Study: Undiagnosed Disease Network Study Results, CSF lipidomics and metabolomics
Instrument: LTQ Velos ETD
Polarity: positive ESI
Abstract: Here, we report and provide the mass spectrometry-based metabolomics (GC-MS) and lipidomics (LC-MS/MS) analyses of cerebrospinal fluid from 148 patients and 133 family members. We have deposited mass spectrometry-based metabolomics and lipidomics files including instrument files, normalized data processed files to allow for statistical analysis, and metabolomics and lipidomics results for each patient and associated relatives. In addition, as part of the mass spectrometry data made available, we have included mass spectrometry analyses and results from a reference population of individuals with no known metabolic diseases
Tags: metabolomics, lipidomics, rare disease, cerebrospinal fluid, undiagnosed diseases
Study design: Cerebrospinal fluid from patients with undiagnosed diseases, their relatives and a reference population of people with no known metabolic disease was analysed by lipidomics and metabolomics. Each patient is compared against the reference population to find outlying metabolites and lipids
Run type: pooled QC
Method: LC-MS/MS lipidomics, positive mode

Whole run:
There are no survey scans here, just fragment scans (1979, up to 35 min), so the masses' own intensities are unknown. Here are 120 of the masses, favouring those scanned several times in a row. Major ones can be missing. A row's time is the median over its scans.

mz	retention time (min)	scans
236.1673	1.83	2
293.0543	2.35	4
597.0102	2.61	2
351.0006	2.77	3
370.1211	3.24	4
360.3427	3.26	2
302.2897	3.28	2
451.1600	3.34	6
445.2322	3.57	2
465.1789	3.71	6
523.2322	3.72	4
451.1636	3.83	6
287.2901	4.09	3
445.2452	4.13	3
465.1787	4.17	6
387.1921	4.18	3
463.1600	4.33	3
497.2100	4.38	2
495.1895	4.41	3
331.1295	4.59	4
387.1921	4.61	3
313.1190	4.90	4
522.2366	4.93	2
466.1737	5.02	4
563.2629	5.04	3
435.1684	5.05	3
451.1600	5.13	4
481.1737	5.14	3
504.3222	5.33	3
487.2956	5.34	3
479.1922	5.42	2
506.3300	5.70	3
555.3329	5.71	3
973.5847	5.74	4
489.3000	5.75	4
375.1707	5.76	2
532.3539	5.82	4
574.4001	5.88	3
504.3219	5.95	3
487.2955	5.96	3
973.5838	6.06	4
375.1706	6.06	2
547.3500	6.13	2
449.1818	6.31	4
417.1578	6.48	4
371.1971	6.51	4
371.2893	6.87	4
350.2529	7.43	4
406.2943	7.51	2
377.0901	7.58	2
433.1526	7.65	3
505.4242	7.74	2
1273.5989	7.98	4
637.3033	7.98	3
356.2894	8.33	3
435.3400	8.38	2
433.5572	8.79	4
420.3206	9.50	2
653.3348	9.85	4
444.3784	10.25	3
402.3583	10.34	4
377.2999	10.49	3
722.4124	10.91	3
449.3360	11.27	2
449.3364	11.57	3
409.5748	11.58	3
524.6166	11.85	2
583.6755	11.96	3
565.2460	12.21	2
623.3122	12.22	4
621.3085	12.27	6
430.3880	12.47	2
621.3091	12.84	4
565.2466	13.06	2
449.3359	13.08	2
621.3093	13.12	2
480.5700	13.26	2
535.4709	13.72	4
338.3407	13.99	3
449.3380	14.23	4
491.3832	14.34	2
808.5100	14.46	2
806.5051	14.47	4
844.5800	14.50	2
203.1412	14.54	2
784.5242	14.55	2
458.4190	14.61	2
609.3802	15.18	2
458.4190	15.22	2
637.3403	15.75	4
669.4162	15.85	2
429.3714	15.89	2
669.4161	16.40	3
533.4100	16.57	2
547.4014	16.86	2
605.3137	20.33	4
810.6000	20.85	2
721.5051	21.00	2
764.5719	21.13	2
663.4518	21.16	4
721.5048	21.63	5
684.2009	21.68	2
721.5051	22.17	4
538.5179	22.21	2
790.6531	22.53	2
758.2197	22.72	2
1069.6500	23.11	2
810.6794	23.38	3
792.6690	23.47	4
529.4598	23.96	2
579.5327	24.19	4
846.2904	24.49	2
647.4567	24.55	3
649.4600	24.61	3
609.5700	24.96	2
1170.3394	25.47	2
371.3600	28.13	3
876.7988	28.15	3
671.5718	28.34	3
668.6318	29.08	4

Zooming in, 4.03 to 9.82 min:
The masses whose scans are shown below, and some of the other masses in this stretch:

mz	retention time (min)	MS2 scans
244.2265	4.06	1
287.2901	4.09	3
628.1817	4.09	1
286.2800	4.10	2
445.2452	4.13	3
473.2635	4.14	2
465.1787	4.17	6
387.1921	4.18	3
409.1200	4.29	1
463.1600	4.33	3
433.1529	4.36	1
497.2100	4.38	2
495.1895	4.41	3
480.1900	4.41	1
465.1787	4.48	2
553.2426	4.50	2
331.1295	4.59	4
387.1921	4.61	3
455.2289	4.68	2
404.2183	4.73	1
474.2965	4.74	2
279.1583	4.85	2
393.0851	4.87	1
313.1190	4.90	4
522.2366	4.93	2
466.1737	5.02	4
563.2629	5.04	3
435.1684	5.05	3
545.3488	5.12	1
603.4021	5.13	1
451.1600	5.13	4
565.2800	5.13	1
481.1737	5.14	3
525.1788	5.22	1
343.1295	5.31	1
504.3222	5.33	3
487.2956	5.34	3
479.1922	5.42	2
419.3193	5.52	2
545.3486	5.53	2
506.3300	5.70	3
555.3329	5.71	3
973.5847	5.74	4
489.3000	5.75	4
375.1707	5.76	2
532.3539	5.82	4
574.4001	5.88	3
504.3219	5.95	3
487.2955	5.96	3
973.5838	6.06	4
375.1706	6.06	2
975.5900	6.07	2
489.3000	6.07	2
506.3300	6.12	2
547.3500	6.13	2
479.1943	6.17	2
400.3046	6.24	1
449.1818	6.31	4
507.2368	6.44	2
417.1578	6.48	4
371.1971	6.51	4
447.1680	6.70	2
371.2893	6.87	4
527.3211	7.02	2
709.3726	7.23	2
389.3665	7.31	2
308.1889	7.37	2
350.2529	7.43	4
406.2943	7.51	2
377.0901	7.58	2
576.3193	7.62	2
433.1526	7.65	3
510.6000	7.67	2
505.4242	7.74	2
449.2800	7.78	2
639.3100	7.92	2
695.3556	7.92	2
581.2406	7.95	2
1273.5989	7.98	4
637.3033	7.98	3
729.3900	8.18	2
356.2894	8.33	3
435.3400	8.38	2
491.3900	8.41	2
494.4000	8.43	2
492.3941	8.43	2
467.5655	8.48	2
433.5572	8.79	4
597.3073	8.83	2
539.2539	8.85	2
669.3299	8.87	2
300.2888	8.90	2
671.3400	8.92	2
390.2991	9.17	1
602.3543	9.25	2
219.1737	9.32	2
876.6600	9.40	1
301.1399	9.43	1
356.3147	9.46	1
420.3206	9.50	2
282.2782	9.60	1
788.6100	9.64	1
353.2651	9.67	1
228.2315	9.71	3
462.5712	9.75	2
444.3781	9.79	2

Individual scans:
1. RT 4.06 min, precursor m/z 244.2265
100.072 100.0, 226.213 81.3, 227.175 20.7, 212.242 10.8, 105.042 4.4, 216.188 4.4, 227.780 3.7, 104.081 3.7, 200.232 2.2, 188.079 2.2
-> Ion formula probably C14H30NO2+. A better scan would help confirm this. Much of the strong signal is not assigned to this ion.

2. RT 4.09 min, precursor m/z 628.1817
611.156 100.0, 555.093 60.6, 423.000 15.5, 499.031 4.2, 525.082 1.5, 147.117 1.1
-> Tentative formulas, best first: C22H34N3O18+, score 0.76; C25H35NNaO16+, score 0.17. Assuming C22H34N3O18+: fragment formulas: 611.156 C22H31N2O18+, 555.093 C18H23N2O18+, 499.031 C14H15N2O18+, 423.000 C8H11N2O18+. Mass differences fit NH3 to 611.156.

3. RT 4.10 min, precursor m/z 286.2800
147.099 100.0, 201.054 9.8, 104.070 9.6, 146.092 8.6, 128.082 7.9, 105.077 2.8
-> No annotation.

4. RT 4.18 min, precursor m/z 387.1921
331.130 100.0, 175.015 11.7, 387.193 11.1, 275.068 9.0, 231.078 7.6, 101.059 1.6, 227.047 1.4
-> Tentative formulas, best first: C19H32O6P+, score 0.58; C24H28NaO3+, score 0.09. Assuming C19H32O6P+: fragment formulas: 331.130 C15H24O6P+, 275.068 C11H16O6P+, 231.078 C10H16O4P+, 175.015 C6H8O4P+. Mass differences fit C4H8 to 331.130.

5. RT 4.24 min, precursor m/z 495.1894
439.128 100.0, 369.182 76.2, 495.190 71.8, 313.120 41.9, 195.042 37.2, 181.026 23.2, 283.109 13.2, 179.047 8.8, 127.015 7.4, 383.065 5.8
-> Tentative formulas, best first: C21H37O9P2+, score 0.83. Top candidate: [M+H]+ of C21H36O9P2. Assuming C21H37O9P2+: assigned ions: 439.128 C17H29O9P2+, 383.065 C13H21O9P2+, 369.182 C19H30O5P+, 313.120 C15H22O5P+, 283.109 C14H20O4P+, 195.042 C6H12O5P+, 181.026 C5H10O5P+, 179.047 C6H12O4P+, 127.015 C2H8O4P+. Mass differences fit C4H8 to 439.128.

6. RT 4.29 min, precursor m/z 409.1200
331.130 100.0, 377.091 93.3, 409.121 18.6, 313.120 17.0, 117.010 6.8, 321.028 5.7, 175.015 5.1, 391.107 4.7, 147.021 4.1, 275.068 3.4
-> Reads as metal adduct ion.

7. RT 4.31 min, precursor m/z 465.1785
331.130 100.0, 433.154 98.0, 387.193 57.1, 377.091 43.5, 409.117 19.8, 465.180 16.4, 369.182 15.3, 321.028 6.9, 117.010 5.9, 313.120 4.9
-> Tentative formulas, best first: C20H35O8P2+, score 0.66. Top candidate: [M+H]+ of C20H34O8P2. Assuming C20H35O8P2+: assigned ions: 433.154 C19H31O7P2+, 409.117 C16H27O8P2+, 377.091 C15H23O7P2+, 369.182 C19H30O5P+, 321.028 C11H15O7P2+, 313.120 C15H22O5P+. Mass differences fit CH4O to 433.154, C4H8 to 409.117.

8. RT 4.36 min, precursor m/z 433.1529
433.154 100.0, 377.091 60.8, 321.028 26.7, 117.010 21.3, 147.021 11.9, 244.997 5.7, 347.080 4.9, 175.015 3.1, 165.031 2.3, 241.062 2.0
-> Ion formula probably C19H31O7P2+.
Ranked candidates for C19H30O7P2 [M+H]+:
- CC(C)(C)c1ccc(OP2(=O)OCC3(COP(=O)(O)C3)CO2)c(C(C)(C)C)c1 (in silico) (16%)
- none of these (84%)
Peak assignments:
- 147.021 C5H8O3P+
- 175.015 C6H8O4P+
- 244.997 C5H11O7P2+
- 321.028 C11H15O7P2+
- 347.080 C14H21O6P2+ (loss of C5H10O)
- 377.091 C15H23O7P2+ (loss of C4H8)
- 433.154 C19H31O7P2+ precursor

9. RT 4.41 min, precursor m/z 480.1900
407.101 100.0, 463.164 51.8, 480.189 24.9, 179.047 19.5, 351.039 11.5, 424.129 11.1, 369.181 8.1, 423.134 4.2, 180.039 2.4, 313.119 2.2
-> Tentative formulas, best first: C25H32NNaO5P+, score 0.77. Top candidate: [M+Na]+ of C25H32NO5P. Assuming C25H32NNaO5P+: peaks explained: 463.164 C25H29NaO5P+, 424.129 C21H24NNaO5P+, 423.134 C22H25NaO5P+, 407.101 C21H21NaO5P+, 351.039 C17H13NaO5P+. Mass differences fit NH3 to 463.164, C4H8 to 424.129.

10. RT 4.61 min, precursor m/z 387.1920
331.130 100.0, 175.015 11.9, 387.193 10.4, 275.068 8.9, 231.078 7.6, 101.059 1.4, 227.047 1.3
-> Tentative formulas, best first: C19H32O6P+, score 0.56; C24H28NaO3+, score 0.09. Assuming C19H32O6P+: assigned product ions: 331.130 C15H24O6P+, 275.068 C11H16O6P+, 231.078 C10H16O4P+, 175.015 C6H8O4P+. Mass differences fit C4H8 to 331.130.

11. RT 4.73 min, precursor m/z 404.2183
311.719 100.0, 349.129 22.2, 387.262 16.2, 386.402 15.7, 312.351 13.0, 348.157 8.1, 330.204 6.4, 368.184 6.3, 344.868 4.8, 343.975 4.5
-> Ion formula probably C22H26N7O+. A better scan would help confirm this. Much of the strong signal is not assigned to this ion.

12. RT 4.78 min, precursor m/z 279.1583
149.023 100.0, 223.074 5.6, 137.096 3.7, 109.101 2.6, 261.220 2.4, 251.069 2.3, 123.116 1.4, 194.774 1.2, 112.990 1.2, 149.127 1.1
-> Tentatively Dibutyl phthalate, CCCCOC(=O)c1ccccc1C(=O)OCCCC or a related isomer (C16H22O4, [M+H]+). Class: Benzene and substituted derivatives.
Peak assignments:
- 149.023 C8H5O3+

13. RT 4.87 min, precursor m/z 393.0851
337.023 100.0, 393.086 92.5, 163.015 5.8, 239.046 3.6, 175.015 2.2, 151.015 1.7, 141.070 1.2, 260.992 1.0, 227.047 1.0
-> Tentative formulas, best first: C15H23O8P2+, score 0.53; C20H19NaO5P+, score 0.15. Top candidate: [M+H]+ of C15H22O8P2. Assuming C15H23O8P2+: fragment formulas: 337.023 C11H15O8P2+, 163.015 C5H8O4P+. Mass differences fit C4H8 to 337.023.

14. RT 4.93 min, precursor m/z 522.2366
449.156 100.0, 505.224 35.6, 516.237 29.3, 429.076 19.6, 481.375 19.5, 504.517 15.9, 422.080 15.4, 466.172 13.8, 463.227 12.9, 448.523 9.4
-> Ion formula probably C32H32N3O4+. A better scan would help confirm this. Much of the strong signal is not assigned to this ion.

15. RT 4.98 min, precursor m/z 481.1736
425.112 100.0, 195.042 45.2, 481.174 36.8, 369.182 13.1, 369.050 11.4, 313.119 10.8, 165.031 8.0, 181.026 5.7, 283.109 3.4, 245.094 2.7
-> Tentative formulas, best first: C20H35O9P2+, score 0.46; C25H31NaO6P+, score 0.21. Mass differences fit C4H8 to 425.112.

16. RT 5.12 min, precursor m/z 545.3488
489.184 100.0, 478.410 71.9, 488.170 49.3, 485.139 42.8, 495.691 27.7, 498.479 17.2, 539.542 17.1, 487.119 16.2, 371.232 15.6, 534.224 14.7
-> Ion formula probably C31H50N2O4P+. Another ion of the same compound would help confirm this. Much of the strong signal is not assigned to this ion.

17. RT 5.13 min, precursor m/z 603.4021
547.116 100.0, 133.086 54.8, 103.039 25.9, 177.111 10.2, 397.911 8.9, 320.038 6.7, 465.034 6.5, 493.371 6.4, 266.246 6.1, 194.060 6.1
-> Small ions: 133.086 C6H13O3+, 103.039 C4H7O3+. Often a marker: 133.086 (polyethylene glycol unit); isomers are possible.

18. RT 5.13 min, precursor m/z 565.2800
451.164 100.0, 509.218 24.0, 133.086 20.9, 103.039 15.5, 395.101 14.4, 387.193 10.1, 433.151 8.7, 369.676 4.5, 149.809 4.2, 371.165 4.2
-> Mass differences fit C4H8 to 509.218. Small ions: 133.086 C6H13O3+, 103.039 C4H7O3+. Often a marker: 133.086 (polyethylene glycol unit); isomers are possible.

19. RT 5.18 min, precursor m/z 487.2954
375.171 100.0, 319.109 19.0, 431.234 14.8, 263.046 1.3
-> [M+H]+ of C29H43O4P; best candidate, uncertain: CC(C)(C)c1cc2c(c(C(C)(C)C)c1)OP(=O)(O)Oc1c(cc(C(C)(C)C)cc1C(C)(C)C)C2. Class: Organic phosphoric acids and derivatives.
Ranked candidates for C29H43O4P [M+H]+:
- CC(C)(C)c1cc2c(c(C(C)(C)C)c1)OP(=O)(O)Oc1c(cc(C(C)(C)C)cc1C(C)(C)C)C2 (54%)
- CC(C)(C)c1ccc2c(C(C)(C)C)c1Cc1c(C(C)(C)C)ccc(c1C(C)(C)C)OP(=O)(O)O2 (4%)
- COP1(=O)Oc2c(cc(C(C)(C)C)cc2C(C)(C)C)-c2cc(C(C)(C)C)cc(C(C)(C)C)c2O1 (4%)
- CC(C)(C)c1cc2c(c(C(C)(C)C)c1)Cc1c(cc(C(C)(C)C)cc1C(C)(C)C)OP(=O)(O)O2 (4%)
- none of these (34%)
Peak assignments:
- 319.109 C17H20O4P+
- 375.171 C21H28O4P+
- 431.234 C25H36O4P+ (loss of C4H8)

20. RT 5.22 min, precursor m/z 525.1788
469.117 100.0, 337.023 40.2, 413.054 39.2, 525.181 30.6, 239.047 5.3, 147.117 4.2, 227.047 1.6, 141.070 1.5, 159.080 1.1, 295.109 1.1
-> Ion formula probably C25H35O8P2+.
Ranked candidates for C25H34O8P2 [M+H]+:
- CC(C)(C)c1ccc(OP2(=O)OCC3(COP(=O)(Oc4ccccc4)OC3)CO2)c(C(C)(C)C)c1 (in silico) (13%)
- none of these (87%)
Peak assignments:
- 147.117 C11H15+
- 239.047 C11H12O4P+
- 337.023 C11H15O8P2+
- 413.054 C17H19O8P2+
- 469.117 C21H27O8P2+ (loss of C4H8)
- 525.181 C25H35O8P2+ precursor

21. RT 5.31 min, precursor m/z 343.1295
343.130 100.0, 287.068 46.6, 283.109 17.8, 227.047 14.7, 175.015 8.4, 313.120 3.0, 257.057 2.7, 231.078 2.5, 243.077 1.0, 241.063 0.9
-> Tentative formulas, best first: C16H24O6P+, score 0.73; C21H20NaO3+, score 0.21. Top candidate: [M+H]+ of C16H23O6P. Assuming C16H24O6P+: fragments: 313.120 C15H22O5P+, 287.068 C12H16O6P+, 283.109 C14H20O4P+, 257.057 C11H14O5P+, 231.078 C10H16O4P+, 227.047 C10H12O4P+, 175.015 C6H8O4P+. Mass differences fit C4H8 to 287.068, C2H4O2 to 283.109.

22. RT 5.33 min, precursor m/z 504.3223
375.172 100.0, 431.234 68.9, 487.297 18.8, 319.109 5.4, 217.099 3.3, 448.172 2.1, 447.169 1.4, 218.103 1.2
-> Appears at about the same time as scan 19, and together they fit one molecule, C29H43O4P, as [M+H]+ there and [M+NH4]+ here. That would make the ion C29H47NO4P+.
Ranked candidates for C29H43O4P [M+NH4]+:
- CC(C)(C)c1cc2c(c(C(C)(C)C)c1)OP(=O)(O)Oc1c(cc(C(C)(C)C)cc1C(C)(C)C)C2 (47%)
- none of these (53%)
Peak assignments:
- 319.109 C17H20O4P+
- 375.172 C21H28O4P+
- 431.234 C25H36O4P+ (loss of C4H11N)
- 487.297 C29H44O4P+ (loss of NH3)

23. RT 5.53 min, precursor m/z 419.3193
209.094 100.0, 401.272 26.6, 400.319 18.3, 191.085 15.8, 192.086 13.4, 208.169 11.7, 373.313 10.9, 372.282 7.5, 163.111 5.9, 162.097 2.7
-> Mass differences fit CH2O2 to 373.313. Small ions: 163.111 C11H15O+.

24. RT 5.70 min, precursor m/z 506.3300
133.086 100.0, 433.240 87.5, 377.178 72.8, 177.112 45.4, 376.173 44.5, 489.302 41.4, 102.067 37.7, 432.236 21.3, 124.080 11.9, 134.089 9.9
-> Small ions: 133.086 C6H13O3+. Often a marker: 133.086 (polyethylene glycol unit); isomers are possible.

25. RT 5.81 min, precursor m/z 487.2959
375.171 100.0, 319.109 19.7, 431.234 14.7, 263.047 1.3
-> [M+H]+ of C29H43O4P; best candidate, uncertain: CC(C)(C)c1cc2c(c(C(C)(C)C)c1)OP(=O)(O)Oc1c(cc(C(C)(C)C)cc1C(C)(C)C)C2. Class: Organic phosphoric acids and derivatives.
Ranked candidates for C29H43O4P [M+H]+:
- CC(C)(C)c1cc2c(c(C(C)(C)C)c1)OP(=O)(O)Oc1c(cc(C(C)(C)C)cc1C(C)(C)C)C2 (54%)
- CC(C)(C)c1ccc2c(C(C)(C)C)c1Cc1c(C(C)(C)C)ccc(c1C(C)(C)C)OP(=O)(O)O2 (4%)
- COP1(=O)Oc2c(cc(C(C)(C)C)cc2C(C)(C)C)-c2cc(C(C)(C)C)cc(C(C)(C)C)c2O1 (4%)
- CC(C)(C)c1cc2c(c(C(C)(C)C)c1)Cc1c(cc(C(C)(C)C)cc1C(C)(C)C)OP(=O)(O)O2 (4%)
- none of these (34%)
Peak assignments:
- 319.109 C17H20O4P+
- 375.171 C21H28O4P+
- 431.234 C25H36O4P+ (loss of C4H8)

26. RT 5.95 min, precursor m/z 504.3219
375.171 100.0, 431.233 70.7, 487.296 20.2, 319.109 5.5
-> Comes out with scan 25, and together they fit one molecule, C29H43O4P, as [M+H]+ there and [M+NH4]+ here. The ion is then C29H47NO4P+.
Ranked candidates for C29H43O4P [M+NH4]+:
- CC(C)(C)c1cc2c(c(C(C)(C)C)c1)OP(=O)(O)Oc1c(cc(C(C)(C)C)cc1C(C)(C)C)C2 (47%)
- none of these (53%)
Peak assignments:
- 319.109 C17H20O4P+
- 375.171 C21H28O4P+
- 431.233 C25H36O4P+ (loss of C4H11N)
- 487.296 C29H44O4P+ (loss of NH3)

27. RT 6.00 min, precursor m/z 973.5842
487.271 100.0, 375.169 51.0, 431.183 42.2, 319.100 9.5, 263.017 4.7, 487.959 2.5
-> Ion formula probably C58H87O8P2+. A better scan would help confirm this.
Peak assignments:
- 375.169 C14H33O7P2+
- 487.271 C25H45O5P2+

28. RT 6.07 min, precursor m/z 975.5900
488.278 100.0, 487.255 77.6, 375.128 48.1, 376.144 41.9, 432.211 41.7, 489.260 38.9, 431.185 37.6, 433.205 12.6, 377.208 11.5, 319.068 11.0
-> Ion formula probably C58H87O8P2+. The selected precursor is its M+2 isotope peak.

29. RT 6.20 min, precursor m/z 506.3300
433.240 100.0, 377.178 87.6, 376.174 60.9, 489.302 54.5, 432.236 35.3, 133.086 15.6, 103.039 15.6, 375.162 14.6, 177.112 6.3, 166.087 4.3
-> Small ions: 133.086 C6H13O3+, 103.039 C4H7O3+. Often a marker: 133.086 (polyethylene glycol unit); isomers are possible.

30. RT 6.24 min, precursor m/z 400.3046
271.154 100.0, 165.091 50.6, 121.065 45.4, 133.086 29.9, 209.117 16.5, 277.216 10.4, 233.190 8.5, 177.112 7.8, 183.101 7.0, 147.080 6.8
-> [M+NH4]+ of C22H38O5; best candidate, uncertain: Triton X-45(n=4), CC(C)(C)CC(C)(C)c1ccc(OCCOCCOCCOCCO)cc1.
Ranked candidates for C22H38O5 [M+NH4]+:
- Triton X-45(n=4), CC(C)(C)CC(C)(C)c1ccc(OCCOCCOCCOCCO)cc1 (62%)
- CCCCCC(C)(C)c1ccc(OCCOCCOCCOCCO)cc1 (4%)
- none of these (34%)
Peak assignments:
- 121.065 C8H9O+
- 147.080 C10H11O+
- 165.091 C10H13O2+
- 183.101 C10H15O3+
- 209.117 C12H17O3+
- 271.154 C14H23O5+

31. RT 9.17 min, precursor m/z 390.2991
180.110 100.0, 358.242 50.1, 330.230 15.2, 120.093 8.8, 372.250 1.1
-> Ion formula probably C24H40NO3+. A better scan would help confirm this. Much of the strong signal is not assigned to this ion.

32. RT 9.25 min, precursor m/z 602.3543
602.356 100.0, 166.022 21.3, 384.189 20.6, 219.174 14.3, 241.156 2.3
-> Likely Cn1c(=O)n(Cc2cc(C(C)(C)C)c(O)c(C(C)(C)C)c2)c(=O)n(Cc2cc(C(C)(C)C)c(O)c(C(C)(C)C)c2)c1=O (C34H49N3O5, [M+Na]+). Class: Benzene and substituted derivatives.
Ranked candidates for C34H49N3O5 [M+Na]+:
- Cn1c(=O)n(Cc2cc(C(C)(C)C)c(O)c(C(C)(C)C)c2)c(=O)n(Cc2cc(C(C)(C)C)c(O)c(C(C)(C)C)c2)c1=O (77%)
- none of these (23%)
Peak assignments:
- 166.022 C4H5N3NaO3+
- 219.174 C15H23O+ from *Cc1cc(C(C)(C)C)c(O)c(C(C)(C)C)c1
- 241.156 C15H22NaO+
- 384.189 C19H27N3NaO4+
- 602.356 C34H49N3NaO5+ precursor

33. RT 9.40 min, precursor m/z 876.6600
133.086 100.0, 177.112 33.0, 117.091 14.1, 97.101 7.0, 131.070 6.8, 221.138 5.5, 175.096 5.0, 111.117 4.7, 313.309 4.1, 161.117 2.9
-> C44H94NO15+; most likely C44H90O15 as [M+NH4]+. No structure assigned. Class: Organooxygen compounds.
Ranked candidates for C44H90O15 [M+NH4]+:
- CCCCCCCCCCCCCCCCOCCOCCOCCOCCOCCOCCOCCOCCOCCOCCOCCOCCOCCOCCO (48%)
- none of these (52%)
Peak assignments:
- 97.101 C7H13+
- 111.117 C8H15+
- 117.091 C6H13O2+
- 131.070 C6H11O3+
- 133.086 C6H13O3+
- 175.096 C8H15O4+
- 177.112 C8H17O4+
- 221.138 C10H21O5+
- 313.309 C20H41O2+

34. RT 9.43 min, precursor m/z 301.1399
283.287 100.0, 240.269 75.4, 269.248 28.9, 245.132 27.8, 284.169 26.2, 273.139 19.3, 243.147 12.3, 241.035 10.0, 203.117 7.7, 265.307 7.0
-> Composition C16H22NaO4+; not identified further. Another ion of the same compound would help confirm this.

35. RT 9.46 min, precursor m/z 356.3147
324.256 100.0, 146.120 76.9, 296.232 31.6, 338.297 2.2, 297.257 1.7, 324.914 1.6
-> Ion formula probably C21H42NO3+. Much of the strong signal is not assigned to this ion.

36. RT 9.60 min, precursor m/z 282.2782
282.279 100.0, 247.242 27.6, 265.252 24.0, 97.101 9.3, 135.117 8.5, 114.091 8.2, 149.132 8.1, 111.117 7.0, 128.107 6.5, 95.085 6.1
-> Tentatively the lipid FA 18:1 amide (C18H35NO, [M+H]+).
Peak assignments:
- 95.085 C7H11+
- 97.101 C7H13+
- 111.117 C8H15+
- 114.091 C6H12NO+
- 128.107 C7H14NO+
- 135.117 C10H15+
- 149.132 C11H17+
- 247.242 C18H31+ (loss of H2O + NH3)
- 265.252 C18H33O+ (loss of NH3)
- 282.279 C18H36NO+ precursor

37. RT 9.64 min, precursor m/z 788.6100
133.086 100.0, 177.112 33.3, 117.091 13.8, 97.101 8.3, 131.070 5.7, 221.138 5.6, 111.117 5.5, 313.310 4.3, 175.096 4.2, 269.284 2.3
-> Tentatively CCCCCCCCCCCCCCCCOCCOCCOCCOCCOCCOCCOCCOCCOCCOCCOCCOCCO or a related isomer (C40H82O13, [M+NH4]+). Class: Organooxygen compounds.
Peak assignments:
- 97.101 C7H13+
- 111.117 C8H15+
- 117.091 C6H13O2+
- 131.070 C6H11O3+
- 133.086 C6H13O3+
- 175.096 C8H15O4+
- 177.112 C8H17O4+
- 221.138 C10H21O5+
- 313.310 C20H41O2+

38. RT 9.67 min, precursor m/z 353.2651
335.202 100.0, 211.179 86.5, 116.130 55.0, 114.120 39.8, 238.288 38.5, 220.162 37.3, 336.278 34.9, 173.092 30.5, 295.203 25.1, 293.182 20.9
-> Ion formula probably C19H38NaO4+. Another ion of the same compound would help confirm this.

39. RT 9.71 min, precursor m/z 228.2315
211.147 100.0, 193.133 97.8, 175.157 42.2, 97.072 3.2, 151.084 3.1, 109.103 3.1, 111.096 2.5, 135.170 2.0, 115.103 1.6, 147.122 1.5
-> Ion formula probably C14H30NO+. Much of the strong signal is not assigned to this ion.

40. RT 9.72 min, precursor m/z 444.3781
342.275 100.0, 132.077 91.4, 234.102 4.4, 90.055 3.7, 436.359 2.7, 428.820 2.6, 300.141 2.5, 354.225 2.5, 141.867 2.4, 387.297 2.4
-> Ion formula probably C24H50N3O4+. A better scan would help confirm this.
Peak assignments:
- 132.077 C4H10N3O2+
- 342.275 C18H36N3O3+

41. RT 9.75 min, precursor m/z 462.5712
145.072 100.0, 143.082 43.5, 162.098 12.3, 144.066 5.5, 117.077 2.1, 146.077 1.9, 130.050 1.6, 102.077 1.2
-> Small ions: 144.066 C6H10NO3+, 143.082 C6H11N2O2+.

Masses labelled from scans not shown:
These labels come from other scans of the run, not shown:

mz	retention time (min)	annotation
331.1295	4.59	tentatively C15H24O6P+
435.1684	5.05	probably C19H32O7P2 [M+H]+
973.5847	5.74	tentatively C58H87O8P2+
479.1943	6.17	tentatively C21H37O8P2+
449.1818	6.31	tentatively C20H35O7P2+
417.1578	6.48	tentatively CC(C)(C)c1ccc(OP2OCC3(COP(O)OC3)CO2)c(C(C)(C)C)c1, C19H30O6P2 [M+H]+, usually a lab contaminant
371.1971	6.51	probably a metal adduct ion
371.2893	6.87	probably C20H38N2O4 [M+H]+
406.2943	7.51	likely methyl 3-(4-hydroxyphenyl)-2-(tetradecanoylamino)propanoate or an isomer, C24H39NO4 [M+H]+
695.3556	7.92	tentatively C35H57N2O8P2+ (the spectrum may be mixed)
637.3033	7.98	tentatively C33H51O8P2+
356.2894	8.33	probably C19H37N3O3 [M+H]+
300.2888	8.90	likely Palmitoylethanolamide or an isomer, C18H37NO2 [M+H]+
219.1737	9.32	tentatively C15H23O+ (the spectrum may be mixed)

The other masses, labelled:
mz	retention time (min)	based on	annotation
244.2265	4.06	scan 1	tentatively C14H30NO2+ (the spectrum may be mixed)
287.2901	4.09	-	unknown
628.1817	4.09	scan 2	unknown
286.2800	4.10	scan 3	unknown
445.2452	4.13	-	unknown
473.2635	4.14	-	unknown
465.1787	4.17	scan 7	unknown
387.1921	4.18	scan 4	unknown
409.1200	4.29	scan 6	probably a metal adduct ion
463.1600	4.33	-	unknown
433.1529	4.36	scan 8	tentatively C19H31O7P2+
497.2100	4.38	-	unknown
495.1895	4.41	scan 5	unknown
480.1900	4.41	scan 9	unknown
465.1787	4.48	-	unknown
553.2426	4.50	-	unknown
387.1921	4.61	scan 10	unknown
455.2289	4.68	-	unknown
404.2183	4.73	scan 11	tentatively C22H26N7O+ (the spectrum may be mixed)
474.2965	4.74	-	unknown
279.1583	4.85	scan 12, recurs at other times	tentatively Dibutyl phthalate or an isomer, C16H22O4 [M+H]+, usually a lab contaminant (perhaps background, or a peak's tail)
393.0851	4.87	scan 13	unknown
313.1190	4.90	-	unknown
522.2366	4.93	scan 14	tentatively C32H32N3O4+ (the spectrum may be mixed)
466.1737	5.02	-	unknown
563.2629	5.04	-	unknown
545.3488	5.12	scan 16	tentatively C31H50N2O4P+ (the spectrum may be mixed)
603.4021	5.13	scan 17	unknown
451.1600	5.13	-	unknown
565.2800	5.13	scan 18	unknown
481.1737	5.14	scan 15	unknown
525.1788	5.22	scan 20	tentatively C25H35O8P2+
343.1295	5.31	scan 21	unknown
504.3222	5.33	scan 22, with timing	probably [M+NH4]+ of the molecule that gives 487.2956 (C29H43O4P), usually a lab contaminant
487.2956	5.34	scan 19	tentatively CC(C)(C)c1cc2c(c(C(C)(C)C)c1)OP(=O)(O)Oc1c(cc(C(C)(C)C)cc1C(C)(C)C)C2, C29H43O4P [M+H]+, usually a lab contaminant
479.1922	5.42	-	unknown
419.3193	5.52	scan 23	unknown
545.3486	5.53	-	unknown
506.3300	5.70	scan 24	unknown
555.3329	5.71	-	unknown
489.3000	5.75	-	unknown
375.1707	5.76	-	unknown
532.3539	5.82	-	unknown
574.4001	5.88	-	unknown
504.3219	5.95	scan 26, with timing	probably [M+NH4]+ of the molecule that gives 487.2955 (C29H43O4P), usually a lab contaminant
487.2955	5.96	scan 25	tentatively CC(C)(C)c1cc2c(c(C(C)(C)C)c1)OP(=O)(O)Oc1c(cc(C(C)(C)C)cc1C(C)(C)C)C2, C29H43O4P [M+H]+, usually a lab contaminant
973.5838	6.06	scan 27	tentatively C58H87O8P2+
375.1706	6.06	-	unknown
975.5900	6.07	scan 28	perhaps an isotope peak of C58H87O8P2+
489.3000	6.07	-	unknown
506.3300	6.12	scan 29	unknown
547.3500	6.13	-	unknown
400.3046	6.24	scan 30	tentatively Triton X-45(n=4), C22H38O5 [M+NH4]+, usually a lab contaminant
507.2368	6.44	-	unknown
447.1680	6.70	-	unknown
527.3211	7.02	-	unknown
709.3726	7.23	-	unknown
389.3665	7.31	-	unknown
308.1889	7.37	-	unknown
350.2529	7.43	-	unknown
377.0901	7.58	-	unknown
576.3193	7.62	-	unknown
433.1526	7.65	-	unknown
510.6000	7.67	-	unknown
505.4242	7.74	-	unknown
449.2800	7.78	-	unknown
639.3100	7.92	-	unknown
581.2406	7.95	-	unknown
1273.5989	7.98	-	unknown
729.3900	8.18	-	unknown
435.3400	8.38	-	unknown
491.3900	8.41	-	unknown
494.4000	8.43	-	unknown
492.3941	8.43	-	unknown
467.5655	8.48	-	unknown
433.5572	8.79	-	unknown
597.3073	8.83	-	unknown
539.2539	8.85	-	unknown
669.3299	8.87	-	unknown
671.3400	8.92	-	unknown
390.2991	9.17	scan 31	tentatively C24H40NO3+ (the spectrum may be mixed)
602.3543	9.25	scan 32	likely Cn1c(=O)n(Cc2cc(C(C)(C)C)c(O)c(C(C)(C)C)c2)c(=O)n(Cc2cc(C(C)(C)C)c(O)c(C(C)(C)C)c2)c1=O, C34H49N3O5 [M+Na]+, usually a lab contaminant
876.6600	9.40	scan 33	probably C44H90O15 [M+NH4]+
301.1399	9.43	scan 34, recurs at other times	probably C16H22NaO4+ (perhaps background, or a peak's tail)
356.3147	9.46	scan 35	tentatively C21H42NO3+ (the spectrum may be mixed)
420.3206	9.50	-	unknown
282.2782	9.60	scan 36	tentatively FA 18:1 amide, C18H35NO [M+H]+, usually a lab contaminant
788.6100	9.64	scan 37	tentatively CCCCCCCCCCCCCCCCOCCOCCOCCOCCOCCOCCOCCOCCOCCOCCOCCOCCO or an isomer, C40H82O13 [M+NH4]+, usually a lab contaminant
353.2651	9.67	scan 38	tentatively C19H38NaO4+
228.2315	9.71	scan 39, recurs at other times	tentatively C14H30NO+ (the spectrum may be mixed) (perhaps background, or a peak's tail)
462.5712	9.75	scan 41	unknown
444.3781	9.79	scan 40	tentatively C24H50N3O4+

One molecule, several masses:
- At 5.34 min, 2 masses probably come from one molecule, tentatively CC(C)(C)c1cc2c(c(C(C)(C)C)c1)OP(=O)(O)Oc1c(cc(C(C)(C)C)cc1C(C)(C)C)C2 (C29H43O4P), usually a lab contaminant: 487.2956 [M+H]+ and 504.3222 [M+NH4]+.
- At 5.96 min, 2 masses probably come from one molecule, tentatively CC(C)(C)c1cc2c(c(C(C)(C)C)c1)OP(=O)(O)Oc1c(cc(C(C)(C)C)cc1C(C)(C)C)C2 (C29H43O4P), usually a lab contaminant: 487.2955 [M+H]+ and 504.3219 [M+NH4]+.